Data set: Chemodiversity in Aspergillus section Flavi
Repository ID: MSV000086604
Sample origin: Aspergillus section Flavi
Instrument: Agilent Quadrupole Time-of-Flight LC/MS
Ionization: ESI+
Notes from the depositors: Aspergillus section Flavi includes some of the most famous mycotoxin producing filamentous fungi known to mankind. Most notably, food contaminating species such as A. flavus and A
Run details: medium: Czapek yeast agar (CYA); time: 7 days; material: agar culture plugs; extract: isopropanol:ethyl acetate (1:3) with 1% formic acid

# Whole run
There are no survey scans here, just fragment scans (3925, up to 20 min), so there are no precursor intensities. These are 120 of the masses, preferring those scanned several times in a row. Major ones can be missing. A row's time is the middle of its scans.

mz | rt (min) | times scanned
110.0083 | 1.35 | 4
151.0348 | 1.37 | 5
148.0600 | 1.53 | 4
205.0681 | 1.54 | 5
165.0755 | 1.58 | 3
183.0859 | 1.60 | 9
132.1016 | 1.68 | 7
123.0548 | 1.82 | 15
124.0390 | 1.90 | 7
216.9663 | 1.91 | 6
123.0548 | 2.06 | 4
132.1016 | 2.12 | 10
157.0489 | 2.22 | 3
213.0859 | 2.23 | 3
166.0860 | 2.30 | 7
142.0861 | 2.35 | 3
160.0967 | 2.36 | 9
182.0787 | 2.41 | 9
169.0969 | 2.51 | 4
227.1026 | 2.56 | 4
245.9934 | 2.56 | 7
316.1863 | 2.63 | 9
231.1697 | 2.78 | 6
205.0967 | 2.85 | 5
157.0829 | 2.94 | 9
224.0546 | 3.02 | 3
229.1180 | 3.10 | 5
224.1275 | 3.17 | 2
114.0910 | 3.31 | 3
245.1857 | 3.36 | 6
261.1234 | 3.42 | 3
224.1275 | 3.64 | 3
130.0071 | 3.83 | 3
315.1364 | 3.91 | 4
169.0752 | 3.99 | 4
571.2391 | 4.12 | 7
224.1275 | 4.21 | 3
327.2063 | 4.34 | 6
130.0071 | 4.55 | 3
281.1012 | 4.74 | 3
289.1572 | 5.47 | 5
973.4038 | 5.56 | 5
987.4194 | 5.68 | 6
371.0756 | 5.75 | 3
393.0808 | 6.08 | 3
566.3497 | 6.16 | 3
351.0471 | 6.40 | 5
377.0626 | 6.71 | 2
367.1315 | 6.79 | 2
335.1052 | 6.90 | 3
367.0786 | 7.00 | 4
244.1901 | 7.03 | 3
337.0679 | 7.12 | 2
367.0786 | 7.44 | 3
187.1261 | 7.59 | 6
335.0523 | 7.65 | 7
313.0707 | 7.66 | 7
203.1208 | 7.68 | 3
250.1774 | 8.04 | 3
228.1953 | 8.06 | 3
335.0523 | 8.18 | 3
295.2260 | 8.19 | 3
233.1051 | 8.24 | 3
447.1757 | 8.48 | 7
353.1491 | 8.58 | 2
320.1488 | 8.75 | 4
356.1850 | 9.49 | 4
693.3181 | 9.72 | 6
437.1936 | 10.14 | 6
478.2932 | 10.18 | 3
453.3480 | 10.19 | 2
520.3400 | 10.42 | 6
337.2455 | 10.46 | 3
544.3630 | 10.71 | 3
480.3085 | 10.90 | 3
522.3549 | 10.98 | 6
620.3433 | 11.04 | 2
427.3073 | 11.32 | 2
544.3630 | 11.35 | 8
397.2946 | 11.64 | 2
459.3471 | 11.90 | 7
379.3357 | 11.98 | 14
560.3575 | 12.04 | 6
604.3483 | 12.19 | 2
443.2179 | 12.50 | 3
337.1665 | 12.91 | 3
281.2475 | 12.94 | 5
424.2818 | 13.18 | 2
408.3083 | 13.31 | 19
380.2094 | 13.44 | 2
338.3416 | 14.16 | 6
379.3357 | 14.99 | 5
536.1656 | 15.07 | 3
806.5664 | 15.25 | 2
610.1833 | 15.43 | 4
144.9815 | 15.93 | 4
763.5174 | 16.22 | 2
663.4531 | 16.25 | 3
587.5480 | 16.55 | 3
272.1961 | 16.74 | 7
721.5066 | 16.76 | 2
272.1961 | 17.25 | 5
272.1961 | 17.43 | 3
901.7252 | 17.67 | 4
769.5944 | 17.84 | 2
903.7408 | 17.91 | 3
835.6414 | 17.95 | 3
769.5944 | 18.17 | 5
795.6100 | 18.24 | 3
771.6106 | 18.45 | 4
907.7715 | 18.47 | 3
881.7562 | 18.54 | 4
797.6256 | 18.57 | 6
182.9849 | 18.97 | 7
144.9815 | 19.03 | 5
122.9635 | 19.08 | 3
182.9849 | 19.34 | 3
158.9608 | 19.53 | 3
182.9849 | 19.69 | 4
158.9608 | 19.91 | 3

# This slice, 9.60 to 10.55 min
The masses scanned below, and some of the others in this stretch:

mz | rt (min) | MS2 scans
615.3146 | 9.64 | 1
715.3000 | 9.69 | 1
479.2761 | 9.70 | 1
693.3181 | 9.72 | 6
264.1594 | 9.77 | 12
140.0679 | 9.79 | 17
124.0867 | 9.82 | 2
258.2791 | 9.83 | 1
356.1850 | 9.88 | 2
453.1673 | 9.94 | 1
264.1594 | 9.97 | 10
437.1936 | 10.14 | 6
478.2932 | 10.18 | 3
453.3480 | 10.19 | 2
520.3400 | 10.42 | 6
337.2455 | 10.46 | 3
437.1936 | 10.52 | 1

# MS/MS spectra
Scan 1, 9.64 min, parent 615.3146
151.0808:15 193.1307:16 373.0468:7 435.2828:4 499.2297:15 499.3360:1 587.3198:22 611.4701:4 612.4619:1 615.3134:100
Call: Ion C33H44N4NaO6+, likely [M+Na]+ of C33H44N4O6; structure open. Class: Carboxylic acids and derivatives. This ion alone may not settle the call.
Annotated peaks: m/z 193.1307 C9H18N2NaO+; m/z 499.2297 C27H32N4NaO4+ loss of C6H12O2; m/z 587.3198 C32H44N4NaO5+ loss of CO; m/z 615.3134 C33H44N4NaO6+ (precursor)

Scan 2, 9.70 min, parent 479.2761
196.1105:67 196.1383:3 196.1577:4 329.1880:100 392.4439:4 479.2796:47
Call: Tentative composition C28H40NaO5+. This ion alone may not settle the call.
Annotated peaks: m/z 329.1880 C22H26NaO+ loss of C6H14O4; m/z 479.2796 C28H40NaO5+ (precursor)

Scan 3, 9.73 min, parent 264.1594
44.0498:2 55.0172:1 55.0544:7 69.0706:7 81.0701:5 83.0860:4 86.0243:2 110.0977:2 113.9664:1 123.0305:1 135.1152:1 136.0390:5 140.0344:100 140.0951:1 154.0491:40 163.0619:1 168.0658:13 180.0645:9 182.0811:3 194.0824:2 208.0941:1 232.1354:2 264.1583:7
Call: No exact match. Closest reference: 2-hydroxy-6,6a,8,10-tetramethyl-6,7,8,9,10,10a-hexahydroisochromeno[4,3-c]pyridin-1-one, CC1CC(C)C2c3c(ccn(O)c3=O)OC(C)C2(C)C1 ([M+H]+ 278.1751), shifted by -14.0157 (-CH2). 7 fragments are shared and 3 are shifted. So [M+H]+ of C15H21NO3. The link is tentative.
Annotated peaks: m/z 136.0390 C7H6NO2+ loss of C8H16O; m/z 140.0344 C6H6NO3+ loss of C9H16; m/z 154.0491 C7H8NO3+ loss of C8H14; m/z 168.0658 C8H10NO3+ loss of C7H12; m/z 180.0645 C9H10NO3+ loss of C6H12; m/z 182.0811 C9H12NO3+ loss of C6H10; m/z 264.1583 C15H22NO3+ (precursor)

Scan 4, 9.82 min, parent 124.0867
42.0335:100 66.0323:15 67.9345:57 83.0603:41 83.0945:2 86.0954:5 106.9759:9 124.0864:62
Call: Composition C6H10N3+; not identified further. A better scan would help confirm this.
Annotated peaks: m/z 42.0335 C2H4N+ loss of C4H6N2; m/z 83.0603 C4H7N2+ loss of C2H3N; m/z 124.0864 C6H10N3+ (precursor)

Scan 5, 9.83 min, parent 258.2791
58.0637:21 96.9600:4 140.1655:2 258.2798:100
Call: Tentative composition C16H36NO+.

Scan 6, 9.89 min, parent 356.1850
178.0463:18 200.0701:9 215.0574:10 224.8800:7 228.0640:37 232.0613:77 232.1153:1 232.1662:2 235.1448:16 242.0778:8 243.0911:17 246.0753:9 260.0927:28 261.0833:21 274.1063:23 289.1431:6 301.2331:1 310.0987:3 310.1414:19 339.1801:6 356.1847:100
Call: Tentative composition C21H26NO4+.

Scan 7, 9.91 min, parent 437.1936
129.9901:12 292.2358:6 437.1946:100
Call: Tentative composition C24H30NaO6+. A better scan would help confirm this.
Annotated peaks: m/z 129.9901 C4H2O5+•; m/z 437.1946 C24H30NaO6+ (precursor)

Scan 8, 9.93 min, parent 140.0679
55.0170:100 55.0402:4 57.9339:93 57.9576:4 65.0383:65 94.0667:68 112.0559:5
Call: Ion C5H11NNaO2+, likely [M+Na]+ of C5H11NO2; structure open. A better scan would help confirm this.
Annotated peaks: m/z 55.0170 C3H3O+; m/z 65.0383 C5H5+
Ranked candidates for C5H11NO2 [M+Na]+: 0.31 VALINE, CC(C)C(N)C(=O)O; 0.16 Isovaline, CCC(C)(N)C(=O)O; 0.07 4-aminopentanoic acid, CC(N)CCC(=O)O; 0.46 something else

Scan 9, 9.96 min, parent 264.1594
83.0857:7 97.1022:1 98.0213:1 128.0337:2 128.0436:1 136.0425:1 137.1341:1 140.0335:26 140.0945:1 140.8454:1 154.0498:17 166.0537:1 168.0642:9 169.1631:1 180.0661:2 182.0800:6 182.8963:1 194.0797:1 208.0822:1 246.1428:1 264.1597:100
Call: Ion C15H22NO3+, likely [M+H]+ of C15H21NO3; structure open. A better scan would help confirm this.
Annotated peaks: m/z 83.0857 C6H11+ loss of C9H11NO3; m/z 128.0337 C5H6NO3+ loss of C10H16; m/z 140.0335 C6H6NO3+ loss of C9H16; m/z 154.0498 C7H8NO3+ loss of C8H14; m/z 168.0642 C8H10NO3+ loss of C7H12; m/z 180.0661 C9H10NO3+ loss of C6H12; m/z 182.0800 C9H12NO3+ loss of C6H10; m/z 264.1597 C15H22NO3+ (precursor)
Ranked candidates for C15H21NO3 [M+H]+: 0.39 Pyridoxatin, C=CC1CC(C)CC(C)C1c1c(O)ccn(O)c1=O; 0.05 C=C(C)C1CCC(C)CC1c1c(O)ccn(O)c1=O; 0.05 CC1CCC2C(C1)c1c(ccn(O)c1=O)OC2(C)C; 0.51 something else

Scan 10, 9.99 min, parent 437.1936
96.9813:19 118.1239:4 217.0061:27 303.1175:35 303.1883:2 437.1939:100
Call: Tentative composition C24H30NaO6+. A better scan would help confirm this.

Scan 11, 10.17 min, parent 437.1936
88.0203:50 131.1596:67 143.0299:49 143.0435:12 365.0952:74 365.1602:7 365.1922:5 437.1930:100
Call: Tentative composition C24H30NaO6+. A better scan would help confirm this. Much of the strong signal is not assigned to this ion.

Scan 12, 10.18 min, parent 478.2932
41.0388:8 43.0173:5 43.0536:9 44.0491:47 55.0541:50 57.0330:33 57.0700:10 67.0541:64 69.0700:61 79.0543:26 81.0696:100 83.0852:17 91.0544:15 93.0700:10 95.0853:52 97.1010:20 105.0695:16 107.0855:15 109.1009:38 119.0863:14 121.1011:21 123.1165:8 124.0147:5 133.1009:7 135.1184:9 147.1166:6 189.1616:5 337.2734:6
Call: Ion C23H45NO7P+, likely [M+H]+ of C23H44NO7P; structure open. Class: Glycerophospholipids.
Annotated peaks: m/z 41.0388 C3H5+; m/z 43.0173 C2H3O+; m/z 43.0536 C3H7+; m/z 44.0491 C2H6N+; m/z 55.0541 C4H7+; m/z 57.0330 C3H5O+; m/z 57.0700 C4H9+; m/z 67.0541 C5H7+; m/z 69.0700 C5H9+; m/z 79.0543 C6H7+; m/z 81.0696 C6H9+; m/z 83.0852 C6H11+; m/z 91.0544 C7H7+; m/z 93.0700 C7H9+; m/z 95.0853 C7H11+; m/z 97.1010 C7H13+; m/z 105.0695 C8H9+; m/z 107.0855 C8H11+; m/z 109.1009 C8H13+; m/z 121.1011 C9H13+; m/z 123.1165 C9H15+; m/z 124.0147 C2H7NO3P+; m/z 133.1009 C10H13+; m/z 147.1166 C11H15+; m/z 337.2734 C21H37O3+ loss of C2H8NO4P

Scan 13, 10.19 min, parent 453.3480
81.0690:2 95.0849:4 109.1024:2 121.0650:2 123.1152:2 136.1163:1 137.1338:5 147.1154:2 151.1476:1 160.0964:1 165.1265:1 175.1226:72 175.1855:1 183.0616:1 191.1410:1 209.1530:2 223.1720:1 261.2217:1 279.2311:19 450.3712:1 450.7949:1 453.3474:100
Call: Tentative composition C29H45N2O2+.
Annotated peaks: m/z 95.0849 C7H11+; m/z 175.1226 C11H15N2+; m/z 279.2311 C18H31O2+ loss of C11H14N2; m/z 453.3474 C29H45N2O2+ (precursor)

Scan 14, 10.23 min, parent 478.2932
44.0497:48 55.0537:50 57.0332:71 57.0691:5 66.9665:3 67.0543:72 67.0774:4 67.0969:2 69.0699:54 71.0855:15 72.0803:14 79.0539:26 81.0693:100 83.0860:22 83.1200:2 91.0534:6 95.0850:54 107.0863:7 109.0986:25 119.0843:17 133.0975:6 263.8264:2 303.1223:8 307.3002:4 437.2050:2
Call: Ion C23H45NO7P+, likely [M+H]+ of C23H44NO7P; structure open. Class: Glycerophospholipids.
Annotated peaks: m/z 44.0497 C2H6N+; m/z 55.0537 C4H7+; m/z 57.0332 C3H5O+; m/z 57.0691 C4H9+; m/z 67.0543 C5H7+; m/z 69.0699 C5H9+; m/z 71.0855 C5H11+; m/z 72.0803 C4H10N+; m/z 79.0539 C6H7+; m/z 81.0693 C6H9+; m/z 83.0860 C6H11+; m/z 91.0534 C7H7+; m/z 95.0850 C7H11+; m/z 107.0863 C8H11+; m/z 119.0843 C9H11+

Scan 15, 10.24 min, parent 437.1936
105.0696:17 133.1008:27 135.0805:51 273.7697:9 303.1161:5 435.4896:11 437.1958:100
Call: Low-mass fragments fit 135.0805 C9H11O+, 133.1008 C10H13+, 105.0696 C8H9+. Formula candidates: C26H29O6+, score 0.12.

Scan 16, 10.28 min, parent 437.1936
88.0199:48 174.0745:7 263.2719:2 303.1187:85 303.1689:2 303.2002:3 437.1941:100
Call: Tentative composition C24H30NaO6+. A better scan would help confirm this.
Annotated peaks: m/z 303.1187 C15H20NaO5+ loss of C9H10O; m/z 437.1941 C24H30NaO6+ (precursor)
Ranked candidates for C24H30O6 [M+Na]+: 0.24 Eplerenone, COC(=O)C1CC2=CC(=O)CCC2(C)C23OC2CC2(C)C(CCC24CCC(=O)O4)C13; 0.76 something else

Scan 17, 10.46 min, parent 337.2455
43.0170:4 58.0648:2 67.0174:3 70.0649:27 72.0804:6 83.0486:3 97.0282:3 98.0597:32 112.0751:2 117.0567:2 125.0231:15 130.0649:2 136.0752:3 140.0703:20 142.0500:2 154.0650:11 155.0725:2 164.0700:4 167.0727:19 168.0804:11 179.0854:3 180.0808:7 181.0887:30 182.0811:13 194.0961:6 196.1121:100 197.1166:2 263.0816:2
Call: Low-mass fragments fit 125.0231 C6H5O3+, 98.0597 C5H8NO+, 72.0804 C4H10N+, 70.0649 C4H8N+.

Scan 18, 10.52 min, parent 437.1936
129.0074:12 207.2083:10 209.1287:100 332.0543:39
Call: Tentative composition C24H30NaO6+. A better scan would help confirm this.

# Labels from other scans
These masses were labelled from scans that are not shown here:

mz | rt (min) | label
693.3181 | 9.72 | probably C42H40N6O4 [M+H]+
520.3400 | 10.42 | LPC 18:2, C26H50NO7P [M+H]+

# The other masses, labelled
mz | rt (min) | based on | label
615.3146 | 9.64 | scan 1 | probably C33H44N4O6 [M+Na]+
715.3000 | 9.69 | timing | probably [M+Na]+ of the molecule that gives 693.3181 (C42H40N6O4)
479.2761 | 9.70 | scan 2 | tentatively C28H40NaO5+
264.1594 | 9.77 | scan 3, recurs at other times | probably C15H21NO3 [M+H]+ (perhaps background, or a peak's tail)
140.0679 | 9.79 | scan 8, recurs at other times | probably C5H11NO2 [M+Na]+ (perhaps background, or a peak's tail)
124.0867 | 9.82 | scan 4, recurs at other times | probably C6H10N3+ (perhaps background, or a peak's tail)
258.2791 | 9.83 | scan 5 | tentatively C16H36NO+
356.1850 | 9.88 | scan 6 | tentatively C21H26NO4+
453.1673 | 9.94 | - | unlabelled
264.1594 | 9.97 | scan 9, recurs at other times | probably C15H21NO3 [M+H]+ (perhaps background, or a peak's tail)
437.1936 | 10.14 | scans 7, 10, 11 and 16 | tentatively C24H30NaO6+
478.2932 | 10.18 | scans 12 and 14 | probably C23H44NO7P [M+H]+
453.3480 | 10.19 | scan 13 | tentatively C29H45N2O2+
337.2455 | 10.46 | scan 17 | unlabelled
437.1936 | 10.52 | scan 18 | tentatively C24H30NaO6+

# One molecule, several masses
- At 9.72 min, 2 masses probably come from one molecule, C42H40N6O4: 693.3181 [M+H]+ and 715.3000 [M+Na]+.